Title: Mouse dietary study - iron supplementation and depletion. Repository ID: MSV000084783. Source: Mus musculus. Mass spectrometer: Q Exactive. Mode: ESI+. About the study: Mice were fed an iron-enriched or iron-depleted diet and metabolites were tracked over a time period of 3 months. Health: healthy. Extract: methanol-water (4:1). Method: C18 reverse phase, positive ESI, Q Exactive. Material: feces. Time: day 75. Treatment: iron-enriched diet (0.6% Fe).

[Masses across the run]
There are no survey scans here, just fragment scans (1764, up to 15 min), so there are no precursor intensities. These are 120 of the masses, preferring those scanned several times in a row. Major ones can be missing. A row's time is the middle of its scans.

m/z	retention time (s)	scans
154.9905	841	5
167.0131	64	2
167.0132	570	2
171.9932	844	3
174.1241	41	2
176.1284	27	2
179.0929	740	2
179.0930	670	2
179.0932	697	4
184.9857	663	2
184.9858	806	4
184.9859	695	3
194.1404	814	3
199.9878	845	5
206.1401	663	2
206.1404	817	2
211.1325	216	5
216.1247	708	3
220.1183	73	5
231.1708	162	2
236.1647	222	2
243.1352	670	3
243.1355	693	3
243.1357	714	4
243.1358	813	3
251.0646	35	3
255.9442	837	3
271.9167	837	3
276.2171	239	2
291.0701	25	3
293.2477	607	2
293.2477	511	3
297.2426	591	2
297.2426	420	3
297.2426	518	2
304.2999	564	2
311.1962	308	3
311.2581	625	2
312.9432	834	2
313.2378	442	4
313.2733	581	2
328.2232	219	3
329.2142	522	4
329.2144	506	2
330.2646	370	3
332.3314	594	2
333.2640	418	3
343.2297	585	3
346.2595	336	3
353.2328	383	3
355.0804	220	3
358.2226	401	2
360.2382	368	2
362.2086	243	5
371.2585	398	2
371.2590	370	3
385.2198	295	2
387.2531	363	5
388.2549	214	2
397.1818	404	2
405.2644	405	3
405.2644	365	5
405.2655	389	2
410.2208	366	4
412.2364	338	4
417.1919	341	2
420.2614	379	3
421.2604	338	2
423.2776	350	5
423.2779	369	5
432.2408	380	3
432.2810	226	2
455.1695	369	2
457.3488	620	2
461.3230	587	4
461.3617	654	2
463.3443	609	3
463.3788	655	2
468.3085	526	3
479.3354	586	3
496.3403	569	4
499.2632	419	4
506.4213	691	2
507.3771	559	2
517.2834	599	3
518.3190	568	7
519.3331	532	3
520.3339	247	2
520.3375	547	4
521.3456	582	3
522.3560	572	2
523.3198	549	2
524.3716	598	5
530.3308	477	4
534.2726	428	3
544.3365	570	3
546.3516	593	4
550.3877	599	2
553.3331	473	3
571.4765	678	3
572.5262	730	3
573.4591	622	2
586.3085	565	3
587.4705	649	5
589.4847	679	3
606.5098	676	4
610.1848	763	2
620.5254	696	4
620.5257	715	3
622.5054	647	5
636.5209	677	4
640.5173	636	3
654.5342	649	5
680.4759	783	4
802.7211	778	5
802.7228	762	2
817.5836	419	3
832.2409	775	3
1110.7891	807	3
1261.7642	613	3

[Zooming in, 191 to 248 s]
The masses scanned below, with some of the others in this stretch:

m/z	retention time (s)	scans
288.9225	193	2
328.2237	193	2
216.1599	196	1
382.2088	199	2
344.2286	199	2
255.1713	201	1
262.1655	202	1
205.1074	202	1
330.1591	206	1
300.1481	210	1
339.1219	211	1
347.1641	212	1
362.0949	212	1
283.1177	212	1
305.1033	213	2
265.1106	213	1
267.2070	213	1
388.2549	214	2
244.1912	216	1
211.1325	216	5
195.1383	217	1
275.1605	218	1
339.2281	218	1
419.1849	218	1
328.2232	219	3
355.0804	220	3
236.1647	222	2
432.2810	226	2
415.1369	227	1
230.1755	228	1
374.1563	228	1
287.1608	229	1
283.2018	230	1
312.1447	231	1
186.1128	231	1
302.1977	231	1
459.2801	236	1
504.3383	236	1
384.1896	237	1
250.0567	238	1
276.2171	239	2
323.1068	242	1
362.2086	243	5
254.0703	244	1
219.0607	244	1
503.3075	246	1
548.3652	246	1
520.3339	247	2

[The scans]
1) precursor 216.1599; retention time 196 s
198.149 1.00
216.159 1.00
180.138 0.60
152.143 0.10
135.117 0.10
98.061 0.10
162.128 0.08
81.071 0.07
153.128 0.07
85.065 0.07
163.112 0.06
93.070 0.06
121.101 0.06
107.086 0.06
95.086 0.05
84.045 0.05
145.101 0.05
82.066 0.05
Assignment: Likely formula C11H21NO3 ([M+H]+, ion C11H22NO3+).
Fragment ions:
216.159 precursor
198.149 C11H20NO2+ (H2O lost)
180.138 C11H18NO+ (2 H2O lost)
163.112 C11H15O+ (2 H2O + NH3 lost)
162.128 C11H16N+ (3 H2O lost)
153.128 C10H17O+ (CH5NO2 lost)
152.143 C10H18N+ (CH2O2 + H2O lost)
145.101 C11H13+
135.117 C10H15+
121.101 C9H13+
107.086 C8H11+
98.061 C5H8NO+
95.086 C7H11+
93.070 C7H9+
85.065 C5H9O+
84.045 C4H6NO+
82.066 C5H8N+
81.071 C6H9+

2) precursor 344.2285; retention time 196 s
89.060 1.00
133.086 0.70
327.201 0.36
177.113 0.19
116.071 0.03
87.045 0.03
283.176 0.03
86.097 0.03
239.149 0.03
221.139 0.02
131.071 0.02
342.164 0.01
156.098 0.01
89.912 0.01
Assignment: [M+NH4]+ of C14H30O8: heptaethylene glycol, OCCOCCOCCOCCOCCOCCOCCO.
Fragment ions:
327.201 C14H31O8+ (NH3 lost)
177.113 C8H17O4+ (piece *CCOCCOCCOCCO)
133.086 C6H13O3+ (piece *CCOCCOCCO)
89.060 C4H9O2+ (piece *CCOCCO)
Candidates for C14H30O8 [M+NH4]+, with the chance of each:
heptaethylene glycol, OCCOCCOCCOCCOCCOCCOCCO, p=0.96
other, p=0.04

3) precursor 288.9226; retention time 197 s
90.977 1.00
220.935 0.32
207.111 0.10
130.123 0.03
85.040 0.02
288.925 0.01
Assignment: Likely inorganic or metal-containing ion.

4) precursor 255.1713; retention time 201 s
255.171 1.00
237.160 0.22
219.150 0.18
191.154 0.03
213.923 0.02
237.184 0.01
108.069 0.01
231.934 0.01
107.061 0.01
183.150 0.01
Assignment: Likely formula C13H22N2O3 ([M+H]+, ion C13H23N2O3+).
Fragment ions:
255.171 precursor
237.160 C13H21N2O2+ (H2O lost)
219.150 C13H19N2O+ (2 H2O lost)
191.154 C12H19N2+ (CH2O2 + H2O lost)
Candidates for C13H22N2O3 [M+H]+, with the chance of each:
O=C(O)CCCCCCCCC(O)c1cnc[nH]1 (in silico), p=0.11
other, p=0.89

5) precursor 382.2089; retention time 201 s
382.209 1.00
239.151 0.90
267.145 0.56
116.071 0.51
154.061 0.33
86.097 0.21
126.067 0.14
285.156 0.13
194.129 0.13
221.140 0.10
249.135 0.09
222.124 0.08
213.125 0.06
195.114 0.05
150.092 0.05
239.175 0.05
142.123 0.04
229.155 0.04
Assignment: Fragments with one fitting formula: 154.061 C6H8N3O2+, 126.067 C5H8N3O+, 116.071 C5H10NO2+, 86.097 C5H12N+. Commonly read as 86.097 (leucine or isoleucine immonium), though other structures fit. Ranked ion formulas (unconfirmed): C17H28N5O5+ 0.27. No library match.

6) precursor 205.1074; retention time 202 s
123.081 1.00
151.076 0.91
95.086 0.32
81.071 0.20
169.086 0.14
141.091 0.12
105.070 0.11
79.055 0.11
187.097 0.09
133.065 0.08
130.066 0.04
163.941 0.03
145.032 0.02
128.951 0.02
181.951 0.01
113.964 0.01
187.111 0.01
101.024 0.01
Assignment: Likely formula C9H16O5 ([M+H]+, ion C9H17O5+).
Fragment ions:
187.097 C9H15O4+ (H2O lost)
169.086 C9H13O3+ (2 H2O lost)
151.076 C9H11O2+ (3 H2O lost)
141.091 C8H13O2+ (CH2O2 + H2O lost)
133.065 C9H9O+
123.081 C8H11O+
105.070 C8H9+
95.086 C7H11+
81.071 C6H9+
79.055 C6H7+
Candidates for C9H16O5 [M+H]+, with the chance of each:
4-hydroxynonanedioic acid, O=C(O)CCCCC(O)CCC(=O)O, p=0.15
3-hydroxynonanedioic acid, O=C(O)CCCCCC(O)CC(=O)O (in silico), p=0.08
2-hydroxynonanedioic acid, O=C(O)CCCCCCC(O)C(=O)O, p=0.07
other, p=0.70

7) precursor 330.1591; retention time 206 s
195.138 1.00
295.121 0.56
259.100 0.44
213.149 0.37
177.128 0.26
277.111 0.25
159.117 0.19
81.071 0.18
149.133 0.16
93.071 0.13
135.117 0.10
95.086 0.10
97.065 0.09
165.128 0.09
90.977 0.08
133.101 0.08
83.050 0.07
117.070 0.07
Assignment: Fragments with one fitting formula: 159.117 C12H15+, 149.133 C11H17+, 135.117 C10H15+, 133.101 C10H13+, 117.070 C9H9+, 97.065 C6H9O+, 95.086 C7H11+, 93.071 C7H9+, 83.050 C5H7O+, 81.071 C6H9+. No confident formula. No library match.

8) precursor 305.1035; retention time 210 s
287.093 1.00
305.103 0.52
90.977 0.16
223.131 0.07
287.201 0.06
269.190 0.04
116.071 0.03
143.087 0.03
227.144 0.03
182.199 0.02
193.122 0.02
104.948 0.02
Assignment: Likely formula C11H22O6S ([M+Na]+, ion C11H22NaO6S+).
Fragment ions:
305.103 precursor
287.093 C11H20NaO5S+ (H2O lost)
223.131 C11H20NaO3+ (H2O3S lost)

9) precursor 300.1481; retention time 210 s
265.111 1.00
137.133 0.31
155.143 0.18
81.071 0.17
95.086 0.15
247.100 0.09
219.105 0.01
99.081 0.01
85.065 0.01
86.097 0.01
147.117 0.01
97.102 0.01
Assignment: Appears at about the same time as scan 8, and the two masses fit one molecule, C11H22O6S, as [M+Na]+ there and [M+NH4]+ here. The ion is then C11H26NO6S+.
Fragment ions:
265.111 C11H21O5S+ (H2O + NH3 lost)
247.100 C11H19O4S+ (2 H2O + NH3 lost)
155.143 C10H19O+
137.133 C10H17+
95.086 C7H11+
81.071 C6H9+

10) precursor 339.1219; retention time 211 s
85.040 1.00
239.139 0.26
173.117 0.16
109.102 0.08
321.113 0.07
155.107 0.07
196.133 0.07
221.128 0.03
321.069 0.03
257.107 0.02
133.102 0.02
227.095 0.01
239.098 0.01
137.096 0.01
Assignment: Ranked ion formulas (unconfirmed): C12H23N2O7S+ 0.76. The first would be C12H22N2O7S as [M+H]+. If C12H23N2O7S+: assigned ions: 321.113 C12H21N2O6S+, 239.139 C12H19N2O3+, 196.133 C11H18NO2+, 173.117 C9H17O3+, 155.107 C9H15O2+, 109.102 C8H13+, 85.040 C3H5N2O+. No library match.

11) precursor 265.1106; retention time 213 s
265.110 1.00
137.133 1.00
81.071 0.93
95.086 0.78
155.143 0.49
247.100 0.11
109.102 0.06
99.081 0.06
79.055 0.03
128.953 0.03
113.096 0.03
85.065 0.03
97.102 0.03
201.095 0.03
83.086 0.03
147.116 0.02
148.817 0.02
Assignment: Mass differences fit H2O to 247.100. Ranked ion formulas (unconfirmed): C11H21O5S+ 0.75; C14H18ClN2O+ 0.23. The first would be C11H20O5S as [M+H]+. If C11H21O5S+: assigned product ions: 247.100 C11H19O4S+, 155.143 C10H19O+, 137.133 C10H17+, 109.102 C8H13+, 99.081 C6H11O+, 95.086 C7H11+, 81.071 C6H9+. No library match.

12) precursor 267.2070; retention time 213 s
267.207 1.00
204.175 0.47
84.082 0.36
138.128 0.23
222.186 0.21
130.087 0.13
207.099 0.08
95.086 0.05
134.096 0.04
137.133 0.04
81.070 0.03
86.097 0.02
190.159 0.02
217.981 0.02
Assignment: Tentatively 2-amino-6-(2-pentylpyrrol-1-yl)hexanoic acid, CCCCCc1cccn1CCCCC(N)C(=O)O (C15H26N2O2, [M+H]+). Likely class: Carboxylic acids and derivatives.
Fragment ions:
267.207 precursor
222.186 C14H24NO+ (CH3NO lost)
204.175 C14H22N+ (CH5NO2 lost)
190.159 C13H20N+ (C2H7NO2 lost)
138.128 C9H16N+
137.133 C10H17+
134.096 C9H12N+
130.087 C6H12NO2+
95.086 C7H11+
86.097 C5H12N+
84.082 C5H10N+
81.070 C6H9+
Candidates for C15H26N2O2 [M+H]+, with the chance of each:
2-amino-6-(2-pentylpyrrol-1-yl)hexanoic acid, CCCCCc1cccn1CCCCC(N)C(=O)O, p=0.63
CCCC=CCC=CC=NCCCCC(N)C(=O)O (in silico), p=0.03
other, p=0.34

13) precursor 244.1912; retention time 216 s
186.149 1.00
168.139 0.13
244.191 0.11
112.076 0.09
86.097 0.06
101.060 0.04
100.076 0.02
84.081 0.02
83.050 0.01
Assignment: Likely formula C13H25NO3 ([M+H]+, ion C13H26NO3+).
Fragment ions:
244.191 precursor
186.149 C10H20NO2+ (C3H6O lost)
168.139 C10H18NO+ (C3H8O2 lost)
112.076 C6H10NO+
101.060 C5H9O2+
86.097 C5H12N+

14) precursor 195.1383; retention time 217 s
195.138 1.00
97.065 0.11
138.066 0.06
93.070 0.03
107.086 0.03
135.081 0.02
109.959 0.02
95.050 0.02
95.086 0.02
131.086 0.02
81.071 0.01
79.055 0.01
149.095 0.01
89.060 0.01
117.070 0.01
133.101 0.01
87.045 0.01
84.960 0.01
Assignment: Composition C12H19O2+; not identified further.
Fragment ions:
195.138 precursor
135.081 C9H11O+ (C3H8O lost)
133.101 C10H13+ (C2H6O2 lost)
131.086 C10H11+
117.070 C9H9+
107.086 C8H11+ (C4H8O2 lost)
97.065 C6H9O+ (C6H10O lost)
95.086 C7H11+
95.050 C6H7O+
93.070 C7H9+
87.045 C4H7O2+
81.071 C6H9+
79.055 C6H7+
Candidates for C12H18O2 [M+H]+, with the chance of each:
CC1C2=CC(=O)CCC2(C)CCC1O, p=0.10
CC1CCC2(C)CCC(=O)C=C2C1O, p=0.10
Teuhetenone A, CC1(O)CCCC2(C)CCC(=O)C=C12, p=0.08
other, p=0.72

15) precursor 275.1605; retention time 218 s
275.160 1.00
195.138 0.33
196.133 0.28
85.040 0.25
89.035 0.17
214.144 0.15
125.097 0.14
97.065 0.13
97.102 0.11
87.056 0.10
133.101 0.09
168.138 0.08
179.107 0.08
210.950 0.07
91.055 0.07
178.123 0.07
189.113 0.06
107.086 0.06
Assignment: Ion formula probably C12H23N2O5+.
Fragment ions:
275.160 precursor
214.144 C11H20NO3+ (CH3NO2 lost)
196.133 C11H18NO2+ (CH5NO3 lost)
189.113 C9H17O4+ (C3H6N2O lost)
179.107 C11H15O2+
178.123 C11H16NO+
168.138 C10H18NO+
133.101 C10H13+
125.097 C8H13O+
107.086 C8H11+
97.102 C7H13+
97.065 C6H9O+
91.055 C7H7+
89.035 C2H5N2O2+
87.056 C3H7N2O+
85.040 C3H5N2O+

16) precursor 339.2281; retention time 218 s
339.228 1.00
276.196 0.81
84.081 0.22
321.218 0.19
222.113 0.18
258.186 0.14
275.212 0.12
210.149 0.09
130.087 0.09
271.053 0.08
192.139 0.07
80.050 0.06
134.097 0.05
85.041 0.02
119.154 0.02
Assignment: Composition C18H31N2O4+; not identified further.
Fragment ions:
339.228 precursor
321.218 C18H29N2O3+ (H2O lost)
276.196 C17H26NO2+ (CH5NO2 lost)
275.212 C17H27N2O+ (CH2O2 + H2O lost)
258.186 C17H24NO+
222.113 C12H16NO3+
210.149 C12H20NO2+
192.139 C12H18NO+
134.097 C9H12N+
130.087 C6H12NO2+
84.081 C5H10N+
80.050 C5H6N+

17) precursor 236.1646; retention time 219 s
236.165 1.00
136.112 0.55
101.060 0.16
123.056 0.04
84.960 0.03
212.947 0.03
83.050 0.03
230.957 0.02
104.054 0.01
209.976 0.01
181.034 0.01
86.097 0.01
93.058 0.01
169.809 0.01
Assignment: Composition C14H22NO2+; not identified further.
Fragment ions:
236.165 precursor
136.112 C9H14N+
101.060 C5H9O2+
83.050 C5H7O+

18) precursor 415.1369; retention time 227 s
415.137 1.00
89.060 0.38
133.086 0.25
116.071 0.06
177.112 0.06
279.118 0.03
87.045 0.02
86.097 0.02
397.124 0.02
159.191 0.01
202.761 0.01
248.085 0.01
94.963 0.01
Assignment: Fragments with one fitting formula: 116.071 C5H10NO2+, 89.060 C4H9O2+, 87.045 C4H7O2+, 86.097 C5H12N+. Commonly read as 89.060 (polyethylene glycol unit), though other structures fit. No confident formula. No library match.

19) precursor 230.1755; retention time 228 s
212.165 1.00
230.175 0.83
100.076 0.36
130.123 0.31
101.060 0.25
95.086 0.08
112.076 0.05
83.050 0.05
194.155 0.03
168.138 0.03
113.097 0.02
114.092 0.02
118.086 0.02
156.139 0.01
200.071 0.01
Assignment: Composition C12H24NO3+; not identified further.
Fragment ions:
230.175 precursor
212.165 C12H22NO2+ (H2O lost)
130.123 C7H16NO+
112.076 C6H10NO+
101.060 C5H9O2+
100.076 C5H10NO+
95.086 C7H11+
83.050 C5H7O+

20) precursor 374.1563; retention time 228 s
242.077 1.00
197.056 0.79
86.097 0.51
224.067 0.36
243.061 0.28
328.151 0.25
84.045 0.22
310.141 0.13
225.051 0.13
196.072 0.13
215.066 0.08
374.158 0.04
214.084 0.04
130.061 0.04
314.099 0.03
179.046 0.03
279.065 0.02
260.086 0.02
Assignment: Likely formula C15H23N3O8 ([M+H]+, ion C15H24N3O8+).
Fragment ions:
374.158 precursor
328.151 C14H22N3O6+ (CH2O2 lost)
310.141 C14H20N3O5+ (CH2O2 + H2O lost)
243.061 C9H11N2O6+
242.077 C9H12N3O5+
225.051 C9H9N2O5+
224.067 C9H10N3O4+
215.066 C8H11N2O5+
197.056 C8H9N2O4+
196.072 C8H10N3O3+
86.097 C5H12N+
84.045 C4H6NO+

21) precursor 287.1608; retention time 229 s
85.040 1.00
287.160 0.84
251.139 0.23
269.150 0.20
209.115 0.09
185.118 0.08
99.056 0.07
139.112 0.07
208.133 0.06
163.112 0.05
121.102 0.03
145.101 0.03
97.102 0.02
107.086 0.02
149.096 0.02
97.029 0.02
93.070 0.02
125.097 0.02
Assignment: Ion formula probably C13H23N2O5+.
Fragment ions:
287.160 precursor
269.150 C13H21N2O4+ (H2O lost)
251.139 C13H19N2O3+ (2 H2O lost)
209.115 C7H17N2O5+ (C6H6 lost)
208.133 C12H18NO2+ (CH5NO3 lost)
185.118 C10H17O3+
163.112 C11H15O+
139.112 C9H15O+
99.056 C4H7N2O+
85.040 C3H5N2O+

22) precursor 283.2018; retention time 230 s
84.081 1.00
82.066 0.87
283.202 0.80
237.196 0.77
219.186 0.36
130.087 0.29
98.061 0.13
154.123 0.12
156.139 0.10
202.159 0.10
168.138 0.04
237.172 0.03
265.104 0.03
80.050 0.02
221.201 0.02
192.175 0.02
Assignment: Composition C15H27N2O3+; not identified further.
Fragment ions:
283.202 precursor
237.196 C14H25N2O+ (CH2O2 lost)
219.186 C14H23N2+ (CH2O2 + H2O lost)
202.159 C14H20N+
156.139 C9H18NO+
154.123 C9H16NO+
130.087 C6H12NO2+
98.061 C5H8NO+
84.081 C5H10N+
82.066 C5H8N+

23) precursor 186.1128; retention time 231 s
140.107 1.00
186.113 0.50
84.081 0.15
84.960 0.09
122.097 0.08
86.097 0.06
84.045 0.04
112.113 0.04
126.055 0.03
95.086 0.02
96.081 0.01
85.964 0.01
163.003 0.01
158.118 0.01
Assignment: Likely formula C9H15NO3 ([M+H]+, ion C9H16NO3+).
Fragment ions:
186.113 precursor
140.107 C8H14NO+ (CH2O2 lost)
122.097 C8H12N+ (CH2O2 + H2O lost)
86.097 C5H12N+
84.081 C5H10N+
84.045 C4H6NO+

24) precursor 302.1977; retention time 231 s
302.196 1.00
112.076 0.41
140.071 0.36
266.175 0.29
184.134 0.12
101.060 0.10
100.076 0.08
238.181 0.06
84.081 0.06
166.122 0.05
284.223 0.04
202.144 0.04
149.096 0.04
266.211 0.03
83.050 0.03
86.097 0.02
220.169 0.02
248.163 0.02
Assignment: Likely formula C15H27NO5 ([M+H]+, ion C15H28NO5+).
Fragment ions:
302.196 precursor
266.175 C15H24NO3+ (2 H2O lost)
238.181 C14H24NO2+ (CH2O2 + H2O lost)
202.144 C10H20NO3+
184.134 C10H18NO2+
166.122 C10H16NO+
149.096 C10H13O+
140.071 C7H10NO2+
112.076 C6H10NO+
101.060 C5H9O2+
100.076 C5H10NO+
86.097 C5H12N+
84.081 C5H10N+
83.050 C5H7O+

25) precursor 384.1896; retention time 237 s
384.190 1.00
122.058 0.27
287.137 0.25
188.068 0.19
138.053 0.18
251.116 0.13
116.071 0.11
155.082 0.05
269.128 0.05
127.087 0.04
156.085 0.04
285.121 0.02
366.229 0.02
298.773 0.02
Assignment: Likely formula C19H27N3O4 ([M+Na]+, ion C19H27N3NaO4+).
Fragment ions:
384.190 precursor
287.137 C14H20N2NaO3+ (C5H7NO lost)
285.121 C14H18N2NaO3+ (C5H9NO lost)
269.128 C14H18N2NaO2+
251.116 C14H16N2NaO+
155.082 C7H11N2O2+
138.053 C5H9NNaO2+
127.087 C6H11N2O+
122.058 C5H9NNaO+
116.071 C5H10NO2+
Candidates for C19H27N3O4 [M+Na]+, with the chance of each:
NCCCCC(=O)NC(Cc1ccccc1)C(=O)N1CCCC1C(=O)O (in silico), p=0.16
Val-Phe-Pro, CC(C)C(N)C(=O)NC(Cc1ccccc1)C(=O)N1CCCC1C(=O)O, p=0.08
other, p=0.76

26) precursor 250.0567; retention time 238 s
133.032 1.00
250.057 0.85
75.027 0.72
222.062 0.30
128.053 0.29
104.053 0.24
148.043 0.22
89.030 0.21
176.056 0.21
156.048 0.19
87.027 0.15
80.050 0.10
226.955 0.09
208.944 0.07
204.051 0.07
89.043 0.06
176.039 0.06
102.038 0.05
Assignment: Ion C9H16NO3S2+; neutral C9H15NO3S2, RDBE 3; structure open.
Fragment ions:
250.057 precursor
222.062 C8H16NO2S2+ (CO lost)
204.051 C8H14NOS2+ (CH2O2 lost)
176.056 C7H14NS2+ (C2H2O3 lost)
176.039 C6H10NO3S+ (C3H6S lost)
156.048 C7H10NOS+ (C2H6O2S lost)
148.043 C5H10NO2S+
133.032 C5H9O2S+
128.053 C6H10NS+
104.053 C4H10NS+
102.038 C4H8NS+
89.043 C4H9S+
87.027 C4H7S+
80.050 C5H6N+
75.027 C3H7S+

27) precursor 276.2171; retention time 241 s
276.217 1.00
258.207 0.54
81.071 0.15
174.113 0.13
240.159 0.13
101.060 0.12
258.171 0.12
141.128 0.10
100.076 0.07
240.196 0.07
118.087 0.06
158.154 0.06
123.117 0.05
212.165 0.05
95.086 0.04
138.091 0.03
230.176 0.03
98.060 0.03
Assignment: Ion formula probably C14H30NO4+.
Fragment ions:
276.217 precursor
258.207 C14H28NO3+ (H2O lost)
240.196 C14H26NO2+ (2 H2O lost)
230.176 C12H24NO3+ (C2H6O lost)
212.165 C12H22NO2+
174.113 C8H16NO3+
158.154 C9H20NO+
141.128 C9H17O+
138.091 C8H12NO+
123.117 C9H15+
118.087 C5H12NO2+
101.060 C5H9O2+
100.076 C5H10NO+
98.060 C5H8NO+
95.086 C7H11+
81.071 C6H9+

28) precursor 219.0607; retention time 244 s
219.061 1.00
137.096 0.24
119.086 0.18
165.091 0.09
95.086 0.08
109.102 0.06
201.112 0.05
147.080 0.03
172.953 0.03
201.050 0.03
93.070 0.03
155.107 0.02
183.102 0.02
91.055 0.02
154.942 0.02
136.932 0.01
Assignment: Mass differences fit H2O to 201.050. Fragments with one fitting formula: 119.086 C9H11+, 93.070 C7H9+, 91.055 C7H7+. No confident formula. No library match.

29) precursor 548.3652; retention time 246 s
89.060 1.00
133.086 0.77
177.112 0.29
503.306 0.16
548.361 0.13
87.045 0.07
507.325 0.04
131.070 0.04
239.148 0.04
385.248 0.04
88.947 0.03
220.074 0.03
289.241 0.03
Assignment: Likely formula C24H50O12 ([M+NH4]+, ion C24H54NO12+).
Fragment ions:
548.361 precursor
177.112 C8H17O4+
133.086 C6H13O3+
89.060 C4H9O2+
87.045 C4H7O2+
Candidates for C24H50O12 [M+NH4]+, with the chance of each:
CCOCCOCCOCCOCCOCCOCCOCCOCCOCCOCCOCCO (in silico), p=0.13
other, p=0.87

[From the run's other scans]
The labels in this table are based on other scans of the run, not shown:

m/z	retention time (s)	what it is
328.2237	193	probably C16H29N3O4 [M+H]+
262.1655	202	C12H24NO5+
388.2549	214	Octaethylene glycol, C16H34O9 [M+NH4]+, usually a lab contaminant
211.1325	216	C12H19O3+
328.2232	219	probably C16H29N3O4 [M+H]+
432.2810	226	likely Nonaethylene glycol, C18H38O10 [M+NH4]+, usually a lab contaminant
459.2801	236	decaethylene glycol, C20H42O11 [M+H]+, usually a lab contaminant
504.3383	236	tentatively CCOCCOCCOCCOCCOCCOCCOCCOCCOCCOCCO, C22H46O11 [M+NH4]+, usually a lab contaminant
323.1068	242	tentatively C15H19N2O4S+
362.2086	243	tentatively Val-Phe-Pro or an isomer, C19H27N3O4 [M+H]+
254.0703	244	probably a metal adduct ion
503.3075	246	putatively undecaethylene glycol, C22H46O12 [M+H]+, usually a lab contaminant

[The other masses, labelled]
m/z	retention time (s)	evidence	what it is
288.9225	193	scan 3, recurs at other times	probably an inorganic or metal-containing ion (perhaps background, or a peak's tail)
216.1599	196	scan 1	probably C11H21NO3 [M+H]+
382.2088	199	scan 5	unlabelled
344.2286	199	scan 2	heptaethylene glycol, C14H30O8 [M+NH4]+, usually a lab contaminant
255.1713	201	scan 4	probably C13H22N2O3 [M+H]+
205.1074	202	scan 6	probably C9H16O5 [M+H]+
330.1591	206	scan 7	unlabelled
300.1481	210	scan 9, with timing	probably [M+NH4]+ of the molecule that gives 305.1033 (C11H22O6S)
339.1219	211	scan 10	unlabelled
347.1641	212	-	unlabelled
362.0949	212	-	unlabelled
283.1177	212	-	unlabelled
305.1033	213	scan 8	probably C11H22O6S [M+Na]+
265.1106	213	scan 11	unlabelled
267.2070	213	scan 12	tentatively 2-amino-6-(2-pentylpyrrol-1-yl)hexanoic acid, C15H26N2O2 [M+H]+
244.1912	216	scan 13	probably C13H25NO3 [M+H]+
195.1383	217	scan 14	C12H19O2+
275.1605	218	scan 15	tentatively C12H23N2O5+
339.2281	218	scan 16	C18H31N2O4+
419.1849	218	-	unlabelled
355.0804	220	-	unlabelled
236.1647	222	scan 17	C14H22NO2+
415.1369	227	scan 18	unlabelled
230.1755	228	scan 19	C12H24NO3+
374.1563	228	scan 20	probably C15H23N3O8 [M+H]+
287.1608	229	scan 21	tentatively C13H23N2O5+
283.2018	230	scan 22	C15H27N2O3+
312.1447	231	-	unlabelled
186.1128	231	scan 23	probably C9H15NO3 [M+H]+
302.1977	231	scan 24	probably C15H27NO5 [M+H]+
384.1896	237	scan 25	probably C19H27N3O4 [M+Na]+
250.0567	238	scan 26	C9H16NO3S2+
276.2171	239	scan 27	tentatively C14H30NO4+
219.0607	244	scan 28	unlabelled
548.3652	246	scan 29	probably C24H50O12 [M+NH4]+
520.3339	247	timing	probably [M+NH4]+ of the molecule that gives 503.3075 (putatively undecaethylene glycol), usually a lab contaminant

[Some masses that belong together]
- At 213 s, 2 masses probably come from one molecule, C11H22O6S: 305.1033 [M+Na]+ and 300.1481 [M+NH4]+.
- At 246 s, 2 masses probably come from one molecule, putatively undecaethylene glycol (C22H46O12), usually a lab contaminant: 503.3075 [M+H]+ and 520.3339 [M+NH4]+.